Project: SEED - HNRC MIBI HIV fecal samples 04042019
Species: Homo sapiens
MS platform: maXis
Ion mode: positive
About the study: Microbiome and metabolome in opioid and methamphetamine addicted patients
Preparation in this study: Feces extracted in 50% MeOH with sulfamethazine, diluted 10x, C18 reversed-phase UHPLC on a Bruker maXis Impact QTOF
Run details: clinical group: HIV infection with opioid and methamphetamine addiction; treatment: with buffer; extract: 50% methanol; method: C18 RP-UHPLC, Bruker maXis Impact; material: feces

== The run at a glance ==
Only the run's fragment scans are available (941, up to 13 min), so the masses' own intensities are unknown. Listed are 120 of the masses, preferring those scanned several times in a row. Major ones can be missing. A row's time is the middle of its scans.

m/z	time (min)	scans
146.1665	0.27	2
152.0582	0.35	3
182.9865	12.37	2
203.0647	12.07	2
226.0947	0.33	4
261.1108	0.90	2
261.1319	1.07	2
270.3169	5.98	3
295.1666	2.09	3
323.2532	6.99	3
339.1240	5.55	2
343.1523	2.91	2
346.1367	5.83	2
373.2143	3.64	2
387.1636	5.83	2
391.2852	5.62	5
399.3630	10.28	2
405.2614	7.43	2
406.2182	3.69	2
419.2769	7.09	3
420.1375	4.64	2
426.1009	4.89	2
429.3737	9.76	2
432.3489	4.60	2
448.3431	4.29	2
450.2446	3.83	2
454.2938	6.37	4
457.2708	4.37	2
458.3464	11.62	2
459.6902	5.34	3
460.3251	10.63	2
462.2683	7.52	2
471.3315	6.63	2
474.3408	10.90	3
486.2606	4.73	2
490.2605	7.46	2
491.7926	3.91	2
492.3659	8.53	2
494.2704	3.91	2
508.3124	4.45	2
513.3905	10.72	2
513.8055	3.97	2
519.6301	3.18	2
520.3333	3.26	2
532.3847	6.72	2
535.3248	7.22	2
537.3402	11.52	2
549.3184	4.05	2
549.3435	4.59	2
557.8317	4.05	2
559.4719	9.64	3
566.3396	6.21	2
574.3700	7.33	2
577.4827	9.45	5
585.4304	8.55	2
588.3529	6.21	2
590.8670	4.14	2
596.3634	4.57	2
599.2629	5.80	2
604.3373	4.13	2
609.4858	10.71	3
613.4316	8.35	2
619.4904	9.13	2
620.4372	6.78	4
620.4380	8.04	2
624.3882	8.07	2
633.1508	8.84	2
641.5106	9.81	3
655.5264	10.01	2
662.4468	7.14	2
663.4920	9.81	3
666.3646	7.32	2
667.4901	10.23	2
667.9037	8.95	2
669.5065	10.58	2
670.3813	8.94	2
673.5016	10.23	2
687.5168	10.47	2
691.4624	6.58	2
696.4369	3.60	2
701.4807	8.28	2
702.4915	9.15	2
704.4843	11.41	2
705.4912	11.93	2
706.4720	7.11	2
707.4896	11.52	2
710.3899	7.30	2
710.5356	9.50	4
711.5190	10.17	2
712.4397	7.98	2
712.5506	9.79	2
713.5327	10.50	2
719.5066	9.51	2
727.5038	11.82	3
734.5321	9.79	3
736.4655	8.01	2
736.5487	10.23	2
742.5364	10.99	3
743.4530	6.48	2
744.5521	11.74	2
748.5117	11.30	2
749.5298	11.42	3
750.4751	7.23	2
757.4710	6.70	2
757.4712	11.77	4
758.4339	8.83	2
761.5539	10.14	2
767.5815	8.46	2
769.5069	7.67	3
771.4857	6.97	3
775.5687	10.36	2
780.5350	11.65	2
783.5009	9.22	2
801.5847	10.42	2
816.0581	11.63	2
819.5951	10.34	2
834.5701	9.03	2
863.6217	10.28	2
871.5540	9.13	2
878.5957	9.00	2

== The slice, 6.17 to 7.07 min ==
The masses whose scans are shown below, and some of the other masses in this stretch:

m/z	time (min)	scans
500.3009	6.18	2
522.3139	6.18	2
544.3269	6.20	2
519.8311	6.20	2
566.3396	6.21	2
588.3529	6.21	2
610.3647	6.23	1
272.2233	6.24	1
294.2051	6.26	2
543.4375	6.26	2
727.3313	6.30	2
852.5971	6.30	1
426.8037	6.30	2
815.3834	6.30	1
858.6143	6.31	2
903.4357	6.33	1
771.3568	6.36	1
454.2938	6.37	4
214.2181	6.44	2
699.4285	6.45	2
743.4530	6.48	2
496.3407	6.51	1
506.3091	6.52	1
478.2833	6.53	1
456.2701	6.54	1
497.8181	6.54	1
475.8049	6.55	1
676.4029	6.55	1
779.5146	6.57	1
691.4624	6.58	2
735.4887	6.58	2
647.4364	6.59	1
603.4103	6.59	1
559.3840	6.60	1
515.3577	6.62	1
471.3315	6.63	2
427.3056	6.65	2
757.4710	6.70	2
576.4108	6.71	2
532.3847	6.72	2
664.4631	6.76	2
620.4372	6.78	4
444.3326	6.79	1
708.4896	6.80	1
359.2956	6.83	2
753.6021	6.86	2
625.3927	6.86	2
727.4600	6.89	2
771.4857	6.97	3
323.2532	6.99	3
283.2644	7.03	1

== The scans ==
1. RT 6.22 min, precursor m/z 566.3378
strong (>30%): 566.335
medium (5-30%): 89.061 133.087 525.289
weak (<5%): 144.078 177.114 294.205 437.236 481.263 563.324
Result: By mass alone: 133.087 C6H13O3+, 89.061 C4H9O2+. No formula scored well. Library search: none.

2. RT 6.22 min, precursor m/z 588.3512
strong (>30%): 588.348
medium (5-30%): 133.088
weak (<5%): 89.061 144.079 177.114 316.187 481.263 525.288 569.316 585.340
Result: By mass alone: 133.088 C6H13O3+, 89.061 C4H9O2+. No formula scored well. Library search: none.

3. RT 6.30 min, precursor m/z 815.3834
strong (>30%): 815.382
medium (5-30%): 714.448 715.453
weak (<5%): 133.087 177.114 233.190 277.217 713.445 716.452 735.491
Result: No formula scored well. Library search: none.

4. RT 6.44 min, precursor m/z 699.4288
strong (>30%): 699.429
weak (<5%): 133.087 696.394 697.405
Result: The ion is C35H64NaO12+. This ion alone may not settle the call.

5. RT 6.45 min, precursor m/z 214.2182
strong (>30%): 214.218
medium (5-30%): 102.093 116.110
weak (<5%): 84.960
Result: The ion is C13H28NO+. A better scan would help confirm this.

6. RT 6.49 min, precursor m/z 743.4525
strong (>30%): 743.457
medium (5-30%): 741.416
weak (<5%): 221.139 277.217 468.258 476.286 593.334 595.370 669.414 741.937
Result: Tentative composition C37H68NaO13+. This ion alone may not settle the call.

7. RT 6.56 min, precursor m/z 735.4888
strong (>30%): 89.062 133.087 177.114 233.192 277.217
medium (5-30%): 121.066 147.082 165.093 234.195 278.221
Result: Tentatively CCCCCCCCc1ccc(OCCOCCOCCOCCOCCOCCOCCOCCOCCOCCOCCOCCO)cc1 or a related isomer (C38H70O13, [M+H]+). Estimated probability 0.51.
Peak assignments: m/z 121.066 C8H9O+; m/z 133.087 C6H13O3+; m/z 147.082 C10H11O+; m/z 165.093 C10H13O2+; m/z 177.114 C8H17O4+; m/z 233.192 C16H25O+; m/z 277.217 C18H29O2+

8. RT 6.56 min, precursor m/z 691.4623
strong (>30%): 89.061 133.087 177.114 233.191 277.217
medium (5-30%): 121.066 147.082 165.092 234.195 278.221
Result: Tentative composition C36H67O12+. This ion alone may not settle the call. Estimated probability 0.77.
Peak assignments: m/z 89.061 C4H9O2+; m/z 121.066 C8H9O+; m/z 133.087 C6H13O3+; m/z 147.082 C10H11O+; m/z 165.092 C10H13O2+; m/z 177.114 C8H17O4+; m/z 233.191 C16H25O+; m/z 277.217 C18H29O2+

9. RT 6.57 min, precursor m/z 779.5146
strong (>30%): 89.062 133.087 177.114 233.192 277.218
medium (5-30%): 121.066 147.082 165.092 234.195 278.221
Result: Tentative composition C40H75O14+. Estimated probability 0.90.
Peak assignments: m/z 121.066 C8H9O+; m/z 133.087 C6H13O3+; m/z 147.082 C10H11O+; m/z 165.092 C10H13O2+; m/z 177.114 C8H17O4+; m/z 233.192 C16H25O+; m/z 277.218 C18H29O2+

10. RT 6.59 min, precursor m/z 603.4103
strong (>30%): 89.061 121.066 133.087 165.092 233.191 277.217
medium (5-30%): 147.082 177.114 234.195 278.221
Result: [M+H]+ of C32H58O10; best candidate, uncertain: Igepal CA, CC(C)(C)CC(C)(C)c1ccc(OCCOCCOCCOCCOCCOCCOCCOCCOCCO)cc1. Estimated probability 0.55. Likely class: Benzene and substituted derivatives.
Peak assignments: m/z 89.061 C4H9O2+; m/z 121.066 C8H9O+; m/z 133.087 C6H13O3+; m/z 147.082 C10H11O+; m/z 165.092 C10H13O2+; m/z 177.114 C8H17O4+; m/z 233.191 C16H25O+; m/z 277.217 C18H29O2+
Chance of each structure for C32H58O10 [M+H]+: Igepal CA, CC(C)(C)CC(C)(C)c1ccc(OCCOCCOCCOCCOCCOCCOCCOCCOCCO)cc1 0.55; not listed 0.45

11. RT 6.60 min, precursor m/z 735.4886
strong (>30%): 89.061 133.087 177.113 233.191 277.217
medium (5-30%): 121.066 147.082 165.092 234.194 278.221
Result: Tentatively CCCCCCCCc1ccc(OCCOCCOCCOCCOCCOCCOCCOCCOCCOCCOCCOCCO)cc1 or a related isomer (C38H70O13, [M+H]+). Estimated probability 0.51.
Peak assignments: m/z 89.061 C4H9O2+; m/z 121.066 C8H9O+; m/z 133.087 C6H13O3+; m/z 147.082 C10H11O+; m/z 165.092 C10H13O2+; m/z 177.113 C8H17O4+; m/z 233.191 C16H25O+; m/z 277.217 C18H29O2+

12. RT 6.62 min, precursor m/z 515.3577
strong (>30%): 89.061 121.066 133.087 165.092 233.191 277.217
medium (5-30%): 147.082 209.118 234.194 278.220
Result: [M+H]+ of C28H50O8; best candidate, uncertain: CC(C)(C)CC(C)(C)c1ccc(OCCOCCOCCOCCOCCOCCOCCO)cc1. Estimated probability 0.65. Likely class: Benzene and substituted derivatives.
Peak assignments: m/z 121.066 C8H9O+; m/z 147.082 C10H11O+; m/z 165.092 C10H13O2+; m/z 209.118 C12H17O3+; m/z 233.191 C16H25O+; m/z 277.217 C18H29O2+
Chance of each structure for C28H50O8 [M+H]+: CC(C)(C)CC(C)(C)c1ccc(OCCOCCOCCOCCOCCOCCOCCO)cc1 0.65; CCCCCCCCc1ccc(OCCOCCOCCOCCOCCOCCOCCO)cc1 0.03; not listed 0.32

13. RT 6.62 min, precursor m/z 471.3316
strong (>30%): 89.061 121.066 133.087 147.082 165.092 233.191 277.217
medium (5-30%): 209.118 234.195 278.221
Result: [M+H]+ of C26H46O7; best candidate, uncertain: CC(C)(C)CC(C)(C)c1ccc(OCCOCCOCCOCCOCCOCCO)cc1. Estimated probability 0.64.
Peak assignments: m/z 121.066 C8H9O+; m/z 147.082 C10H11O+; m/z 165.092 C10H13O2+; m/z 209.118 C12H17O3+; m/z 233.191 C16H25O+; m/z 277.217 C18H29O2+
Chance of each structure for C26H46O7 [M+H]+: CC(C)(C)CC(C)(C)c1ccc(OCCOCCOCCOCCOCCOCCO)cc1 0.64; not listed 0.36

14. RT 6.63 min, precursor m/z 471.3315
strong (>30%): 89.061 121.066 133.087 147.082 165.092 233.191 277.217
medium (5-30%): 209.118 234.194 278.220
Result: [M+H]+ of C26H46O7; best candidate, uncertain: CC(C)(C)CC(C)(C)c1ccc(OCCOCCOCCOCCOCCOCCO)cc1. Estimated probability 0.64. Likely class: Benzene and substituted derivatives.
Peak assignments: m/z 121.066 C8H9O+; m/z 147.082 C10H11O+; m/z 165.092 C10H13O2+; m/z 209.118 C12H17O3+; m/z 233.191 C16H25O+; m/z 277.217 C18H29O2+
Chance of each structure for C26H46O7 [M+H]+: CC(C)(C)CC(C)(C)c1ccc(OCCOCCOCCOCCOCCOCCO)cc1 0.64; not listed 0.36

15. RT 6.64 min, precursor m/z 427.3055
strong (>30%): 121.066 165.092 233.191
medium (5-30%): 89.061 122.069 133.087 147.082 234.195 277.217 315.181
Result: Likely CC(C)(C)CC(C)(C)c1ccc(OCCOCCOCCOCCOCCO)cc1 (C24H42O6, [M+H]+). Estimated probability 0.72. Likely class: Benzene and substituted derivatives.
Peak assignments: m/z 121.066 C8H9O+; m/z 147.082 C10H11O+; m/z 165.092 C10H13O2+; m/z 233.191 C16H25O+ (*CCOc1ccc(C(C)(C)CC(C)(C)C)cc1); m/z 277.217 C18H29O2+ (*CCOCCOc1ccc(C(C)(C)CC(C)(C)C)cc1); m/z 315.181 C16H27O6+ (*c1ccc(OCCOCCOCCOCCOCCO)cc1)
Chance of each structure for C24H42O6 [M+H]+: CC(C)(C)CC(C)(C)c1ccc(OCCOCCOCCOCCOCCO)cc1 0.72; CCCCCC(C)(C)c1ccc(OCCOCCOCCOCCOCCO)cc1 0.03; not listed 0.25

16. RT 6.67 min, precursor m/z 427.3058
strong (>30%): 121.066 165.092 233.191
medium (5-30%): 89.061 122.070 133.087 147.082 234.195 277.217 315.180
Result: Likely CC(C)(C)CC(C)(C)c1ccc(OCCOCCOCCOCCOCCO)cc1 (C24H42O6, [M+H]+). Estimated probability 0.72. Likely class: Benzene and substituted derivatives.
Peak assignments: m/z 121.066 C8H9O+; m/z 147.082 C10H11O+; m/z 165.092 C10H13O2+; m/z 233.191 C16H25O+ (*CCOc1ccc(C(C)(C)CC(C)(C)C)cc1); m/z 277.217 C18H29O2+ (*CCOCCOc1ccc(C(C)(C)CC(C)(C)C)cc1)
Chance of each structure for C24H42O6 [M+H]+: CC(C)(C)CC(C)(C)c1ccc(OCCOCCOCCOCCOCCO)cc1 0.72; CCCCCC(C)(C)c1ccc(OCCOCCOCCOCCOCCO)cc1 0.03; not listed 0.25

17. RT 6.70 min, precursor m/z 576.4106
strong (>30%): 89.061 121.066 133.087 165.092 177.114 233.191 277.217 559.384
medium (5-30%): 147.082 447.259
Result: [M+NH4]+ of C30H54O9; best candidate, uncertain: Anapoe-X-114, CC(C)(C)CC(C)(C)c1ccc(OCCOCCOCCOCCOCCOCCOCCOCCO)cc1. Estimated probability 0.59. Likely class: Benzene and substituted derivatives.
Peak assignments: m/z 89.061 C4H9O2+; m/z 121.066 C8H9O+; m/z 133.087 C6H13O3+; m/z 147.082 C10H11O+; m/z 165.092 C10H13O2+; m/z 177.114 C8H17O4+; m/z 233.191 C16H25O+; m/z 277.217 C18H29O2+
Chance of each structure for C30H54O9 [M+NH4]+: Anapoe-X-114, CC(C)(C)CC(C)(C)c1ccc(OCCOCCOCCOCCOCCOCCOCCOCCO)cc1 0.59; not listed 0.41

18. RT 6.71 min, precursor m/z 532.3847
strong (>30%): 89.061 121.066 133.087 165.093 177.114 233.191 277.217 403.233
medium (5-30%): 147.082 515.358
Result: Likely CC(C)(C)CC(C)(C)c1ccc(OCCOCCOCCOCCOCCOCCOCCO)cc1 (C28H50O8, [M+NH4]+). Estimated probability 0.76. Likely class: Benzene and substituted derivatives.
Peak assignments: m/z 121.066 C8H9O+; m/z 147.082 C10H11O+; m/z 165.093 C10H13O2+; m/z 233.191 C16H25O+ (*CCOc1ccc(C(C)(C)CC(C)(C)C)cc1); m/z 277.217 C18H29O2+ (*CCOCCOc1ccc(C(C)(C)CC(C)(C)C)cc1); m/z 403.233 C20H35O8+ (*c1ccc(OCCOCCOCCOCCOCCOCCOCCO)cc1)
Chance of each structure for C28H50O8 [M+NH4]+: CC(C)(C)CC(C)(C)c1ccc(OCCOCCOCCOCCOCCOCCOCCO)cc1 0.76; not listed 0.24

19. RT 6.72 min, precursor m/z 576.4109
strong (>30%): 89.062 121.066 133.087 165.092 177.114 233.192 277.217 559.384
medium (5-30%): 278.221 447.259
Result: [M+NH4]+ of C30H54O9; best candidate, uncertain: Anapoe-X-114, CC(C)(C)CC(C)(C)c1ccc(OCCOCCOCCOCCOCCOCCOCCOCCO)cc1. Estimated probability 0.59. Likely class: Benzene and substituted derivatives.
Peak assignments: m/z 121.066 C8H9O+; m/z 133.087 C6H13O3+; m/z 165.092 C10H13O2+; m/z 177.114 C8H17O4+; m/z 233.192 C16H25O+; m/z 277.217 C18H29O2+
Chance of each structure for C30H54O9 [M+NH4]+: Anapoe-X-114, CC(C)(C)CC(C)(C)c1ccc(OCCOCCOCCOCCOCCOCCOCCOCCO)cc1 0.59; not listed 0.41

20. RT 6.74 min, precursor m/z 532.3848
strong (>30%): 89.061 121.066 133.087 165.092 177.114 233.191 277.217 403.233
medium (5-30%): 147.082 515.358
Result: Likely CC(C)(C)CC(C)(C)c1ccc(OCCOCCOCCOCCOCCOCCOCCO)cc1 (C28H50O8, [M+NH4]+). Estimated probability 0.76.
Peak assignments: m/z 121.066 C8H9O+; m/z 147.082 C10H11O+; m/z 165.092 C10H13O2+; m/z 233.191 C16H25O+ (*CCOc1ccc(C(C)(C)CC(C)(C)C)cc1); m/z 277.217 C18H29O2+ (*CCOCCOc1ccc(C(C)(C)CC(C)(C)C)cc1); m/z 403.233 C20H35O8+ (*c1ccc(OCCOCCOCCOCCOCCOCCOCCO)cc1)
Chance of each structure for C28H50O8 [M+NH4]+: CC(C)(C)CC(C)(C)c1ccc(OCCOCCOCCOCCOCCOCCOCCO)cc1 0.76; not listed 0.24

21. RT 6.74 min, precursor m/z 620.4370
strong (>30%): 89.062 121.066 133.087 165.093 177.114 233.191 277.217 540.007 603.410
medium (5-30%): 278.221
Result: [M+NH4]+ of C32H58O10; best candidate, uncertain: Igepal CA, CC(C)(C)CC(C)(C)c1ccc(OCCOCCOCCOCCOCCOCCOCCOCCOCCO)cc1. Estimated probability 0.56. Likely class: Benzene and substituted derivatives.
Peak assignments: m/z 121.066 C8H9O+; m/z 133.087 C6H13O3+; m/z 165.093 C10H13O2+; m/z 177.114 C8H17O4+; m/z 233.191 C16H25O+; m/z 277.217 C18H29O2+
Chance of each structure for C32H58O10 [M+NH4]+: Igepal CA, CC(C)(C)CC(C)(C)c1ccc(OCCOCCOCCOCCOCCOCCOCCOCCOCCO)cc1 0.56; CCCCCCCCc1ccc(OCCOCCOCCOCCOCCOCCOCCOCCOCCO)cc1 0.13; not listed 0.31

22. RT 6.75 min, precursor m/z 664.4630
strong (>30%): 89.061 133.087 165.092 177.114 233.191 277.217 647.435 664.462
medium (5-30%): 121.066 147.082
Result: Tentatively Oxtoxynol-10, CC(C)(C)CC(C)(C)c1ccc(OCCOCCOCCOCCOCCOCCOCCOCCOCCOCCO)cc1 or a related isomer (C34H62O11, [M+NH4]+). Estimated probability 0.52.
Peak assignments: m/z 89.061 C4H9O2+; m/z 121.066 C8H9O+; m/z 133.087 C6H13O3+; m/z 147.082 C10H11O+; m/z 165.092 C10H13O2+; m/z 177.114 C8H17O4+; m/z 233.191 C16H25O+; m/z 277.217 C18H29O2+; m/z 664.462 C34H66NO11+ (precursor)
Chance of each structure for C34H62O11 [M+NH4]+: Oxtoxynol-10, CC(C)(C)CC(C)(C)c1ccc(OCCOCCOCCOCCOCCOCCOCCOCCOCCOCCO)cc1 0.42; CCCCCCCCc1ccc(OCCOCCOCCOCCOCCOCCOCCOCCOCCOCCO)cc1 0.10; CCCCCC(C)(C)c1ccc(OCCOCCOCCOCCOCCOCCOCCOCCOCCOCCO)cc1 0.04; not listed 0.44

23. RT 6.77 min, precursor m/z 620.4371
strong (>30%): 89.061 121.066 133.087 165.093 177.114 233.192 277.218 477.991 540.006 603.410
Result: [M+NH4]+ of C32H58O10; best candidate, uncertain: Igepal CA, CC(C)(C)CC(C)(C)c1ccc(OCCOCCOCCOCCOCCOCCOCCOCCOCCO)cc1. Estimated probability 0.51. Likely class: Benzene and substituted derivatives.
Peak assignments: m/z 89.061 C4H9O2+; m/z 121.066 C8H9O+; m/z 133.087 C6H13O3+; m/z 165.093 C10H13O2+; m/z 177.114 C8H17O4+; m/z 233.192 C16H25O+; m/z 277.218 C18H29O2+
Chance of each structure for C32H58O10 [M+NH4]+: Igepal CA, CC(C)(C)CC(C)(C)c1ccc(OCCOCCOCCOCCOCCOCCOCCOCCOCCO)cc1 0.51; CCCCCCCCc1ccc(OCCOCCOCCOCCOCCOCCOCCOCCOCCO)cc1 0.13; CC(C)CCCCCc1ccc(OCCOCCOCCOCCOCCOCCOCCOCCOCCO)cc1 0.04; not listed 0.32

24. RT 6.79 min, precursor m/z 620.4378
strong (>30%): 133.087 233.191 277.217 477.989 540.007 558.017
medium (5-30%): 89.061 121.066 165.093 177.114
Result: The ion is C32H62NO10+.

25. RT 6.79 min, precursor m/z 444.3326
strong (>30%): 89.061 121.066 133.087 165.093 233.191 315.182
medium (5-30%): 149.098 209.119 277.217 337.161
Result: [M+NH4]+ of C24H42O6; best candidate, uncertain: CC(C)(C)CC(C)(C)c1ccc(OCCOCCOCCOCCOCCO)cc1. Estimated probability 0.67. Likely class: Benzene and substituted derivatives.
Peak assignments: m/z 121.066 C8H9O+; m/z 149.098 C10H13O+; m/z 165.093 C10H13O2+; m/z 209.119 C12H17O3+; m/z 233.191 C16H25O+; m/z 315.182 C16H27O6+
Chance of each structure for C24H42O6 [M+NH4]+: CC(C)(C)CC(C)(C)c1ccc(OCCOCCOCCOCCOCCO)cc1 0.67; CCCCCC(C)(C)c1ccc(OCCOCCOCCOCCOCCO)cc1 0.04; not listed 0.29

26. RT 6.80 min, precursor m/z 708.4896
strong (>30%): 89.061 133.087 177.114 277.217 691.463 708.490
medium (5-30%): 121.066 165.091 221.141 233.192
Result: Tentatively Octoxynol-11, CC(C)(C)CC(C)(C)c1ccc(OCCOCCOCCOCCOCCOCCOCCOCCOCCOCCOCCO)cc1 or a related isomer (C36H66O12, [M+NH4]+). Estimated probability 0.51.
Peak assignments: m/z 89.061 C4H9O2+; m/z 121.066 C8H9O+; m/z 133.087 C6H13O3+; m/z 165.091 C10H13O2+; m/z 177.114 C8H17O4+; m/z 221.141 C10H21O5+; m/z 233.192 C16H25O+; m/z 277.217 C18H29O2+; m/z 708.490 C36H70NO12+ (precursor)
Chance of each structure for C36H66O12 [M+NH4]+: Octoxynol-11, CC(C)(C)CC(C)(C)c1ccc(OCCOCCOCCOCCOCCOCCOCCOCCOCCOCCOCCO)cc1 0.37; CCCCCCCCc1ccc(OCCOCCOCCOCCOCCOCCOCCOCCOCCOCCOCCO)cc1 0.11; not listed 0.52

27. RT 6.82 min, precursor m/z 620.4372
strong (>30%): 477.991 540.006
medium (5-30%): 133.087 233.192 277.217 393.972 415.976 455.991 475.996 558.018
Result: The ion is C32H62NO10+. A better scan would help confirm this. Much of the strong signal is not assigned to this ion.

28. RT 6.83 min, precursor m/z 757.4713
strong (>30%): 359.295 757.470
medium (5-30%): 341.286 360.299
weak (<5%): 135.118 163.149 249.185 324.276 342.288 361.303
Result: By mass alone: 163.149 C12H19+, 135.118 C10H15+. No formula scored well. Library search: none.

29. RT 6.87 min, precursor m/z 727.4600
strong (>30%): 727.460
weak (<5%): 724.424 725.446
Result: Tentative composition C37H68NaO12+. This ion alone may not settle the call.

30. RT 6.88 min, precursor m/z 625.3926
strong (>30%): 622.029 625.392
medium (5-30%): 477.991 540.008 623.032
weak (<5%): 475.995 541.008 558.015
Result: The ion is C32H58NaO10+. This ion alone may not settle the call. Much of the strong signal is not assigned to this ion.

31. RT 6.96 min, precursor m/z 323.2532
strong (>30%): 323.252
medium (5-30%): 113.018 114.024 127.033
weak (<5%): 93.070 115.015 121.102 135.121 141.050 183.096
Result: By mass alone: 121.102 C9H13+. Formula candidates: C19H35N2S+ 0.17. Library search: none.

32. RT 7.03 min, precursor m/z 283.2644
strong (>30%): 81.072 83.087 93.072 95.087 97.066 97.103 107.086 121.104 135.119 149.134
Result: C18H35O2+; most likely C18H34O2 as [M+H]+. No structure assigned. Estimated probability 0.85. Likely class: Fatty Acyls.
Peak assignments: m/z 93.072 C7H9+; m/z 95.087 C7H11+; m/z 97.066 C6H9O+; m/z 97.103 C7H13+; m/z 107.086 C8H11+; m/z 135.119 C10H15+; m/z 149.134 C11H17+

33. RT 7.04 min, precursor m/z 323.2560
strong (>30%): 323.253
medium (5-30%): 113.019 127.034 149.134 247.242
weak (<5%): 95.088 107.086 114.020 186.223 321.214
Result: By mass alone: 107.086 C8H11+. No formula scored well. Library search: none.

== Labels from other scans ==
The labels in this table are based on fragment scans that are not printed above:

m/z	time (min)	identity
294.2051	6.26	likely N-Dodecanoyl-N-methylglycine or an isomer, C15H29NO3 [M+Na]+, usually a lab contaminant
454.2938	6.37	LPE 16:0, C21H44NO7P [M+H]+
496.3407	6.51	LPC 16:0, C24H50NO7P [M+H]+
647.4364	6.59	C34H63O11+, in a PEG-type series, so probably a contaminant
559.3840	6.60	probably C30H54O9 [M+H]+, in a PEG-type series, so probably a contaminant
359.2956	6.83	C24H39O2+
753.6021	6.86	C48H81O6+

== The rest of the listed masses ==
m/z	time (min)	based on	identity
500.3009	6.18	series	probably a PEG-type polymer or detergent, in a series 44.026 Da apart in neutral mass
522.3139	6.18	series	probably a PEG-type polymer or detergent, in a series 44.026 Da apart in neutral mass
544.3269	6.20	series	probably a PEG-type polymer or detergent, in a series 44.026 Da apart in neutral mass
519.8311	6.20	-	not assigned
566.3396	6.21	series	probably a PEG-type polymer or detergent, in a series 44.026 Da apart in neutral mass
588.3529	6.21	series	probably a PEG-type polymer or detergent, in a series 44.026 Da apart in neutral mass
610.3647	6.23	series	probably a PEG-type polymer or detergent, in a series 44.026 Da apart in neutral mass
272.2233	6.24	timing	probably [M+H]+ of the molecule that gives 294.2051 (likely N-Dodecanoyl-N-methylglycine or an isomer), usually a lab contaminant
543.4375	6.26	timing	probably [2M+H]+ of the molecule that gives 294.2051 (likely N-Dodecanoyl-N-methylglycine or an isomer), usually a lab contaminant
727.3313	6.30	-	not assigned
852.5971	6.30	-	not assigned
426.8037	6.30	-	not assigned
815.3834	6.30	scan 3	not assigned
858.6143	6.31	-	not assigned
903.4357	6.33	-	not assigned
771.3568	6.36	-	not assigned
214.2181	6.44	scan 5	probably C13H28NO+
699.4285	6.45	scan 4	probably C35H64NaO12+
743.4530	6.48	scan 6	tentatively C37H68NaO13+
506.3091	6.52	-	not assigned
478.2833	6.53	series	probably a PEG-type polymer or detergent, in a series 44.026 Da apart in neutral mass
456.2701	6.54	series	probably a PEG-type polymer or detergent, in a series 44.026 Da apart in neutral mass
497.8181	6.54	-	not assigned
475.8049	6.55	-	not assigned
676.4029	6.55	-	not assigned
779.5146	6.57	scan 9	tentatively C40H75O14+, in a PEG-type series, so probably a contaminant
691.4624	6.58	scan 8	tentatively C36H67O12+, in a PEG-type series, so probably a contaminant
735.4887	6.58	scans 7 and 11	tentatively CCCCCCCCc1ccc(OCCOCCOCCOCCOCCOCCOCCOCCOCCOCCOCCOCCO)cc1 or an isomer, C38H70O13 [M+H]+, usually a lab contaminant
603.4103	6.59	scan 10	tentatively Igepal CA, C32H58O10 [M+H]+, usually a lab contaminant
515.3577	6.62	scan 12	tentatively CC(C)(C)CC(C)(C)c1ccc(OCCOCCOCCOCCOCCOCCOCCO)cc1, C28H50O8 [M+H]+, usually a lab contaminant
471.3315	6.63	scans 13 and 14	tentatively CC(C)(C)CC(C)(C)c1ccc(OCCOCCOCCOCCOCCOCCO)cc1, C26H46O7 [M+H]+, usually a lab contaminant
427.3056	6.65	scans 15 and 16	likely CC(C)(C)CC(C)(C)c1ccc(OCCOCCOCCOCCOCCO)cc1, C24H42O6 [M+H]+, usually a lab contaminant
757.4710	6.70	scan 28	not assigned
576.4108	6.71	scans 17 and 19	tentatively Anapoe-X-114, C30H54O9 [M+NH4]+, usually a lab contaminant
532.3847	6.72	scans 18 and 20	likely CC(C)(C)CC(C)(C)c1ccc(OCCOCCOCCOCCOCCOCCOCCO)cc1, C28H50O8 [M+NH4]+, usually a lab contaminant
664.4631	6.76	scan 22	tentatively Oxtoxynol-10 or an isomer, C34H62O11 [M+NH4]+, usually a lab contaminant
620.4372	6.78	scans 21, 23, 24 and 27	tentatively Igepal CA, C32H58O10 [M+NH4]+, usually a lab contaminant
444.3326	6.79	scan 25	tentatively CC(C)(C)CC(C)(C)c1ccc(OCCOCCOCCOCCOCCO)cc1, C24H42O6 [M+NH4]+, usually a lab contaminant
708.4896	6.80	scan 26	tentatively Octoxynol-11 or an isomer, C36H66O12 [M+NH4]+, usually a lab contaminant
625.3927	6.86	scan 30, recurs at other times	probably C32H58NaO10+ (the spectrum may be mixed) (perhaps background, or a peak's tail)
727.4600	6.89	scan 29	tentatively C37H68NaO12+
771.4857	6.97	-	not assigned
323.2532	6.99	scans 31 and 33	not assigned
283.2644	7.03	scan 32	probably C18H34O2 [M+H]+

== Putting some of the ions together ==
- At 6.26 min, 3 masses probably come from one molecule, likely N-Dodecanoyl-N-methylglycine or an isomer (C15H29NO3), usually a lab contaminant: 294.2051 [M+Na]+, 272.2233 [M+H]+ and 543.4375 [2M+H]+.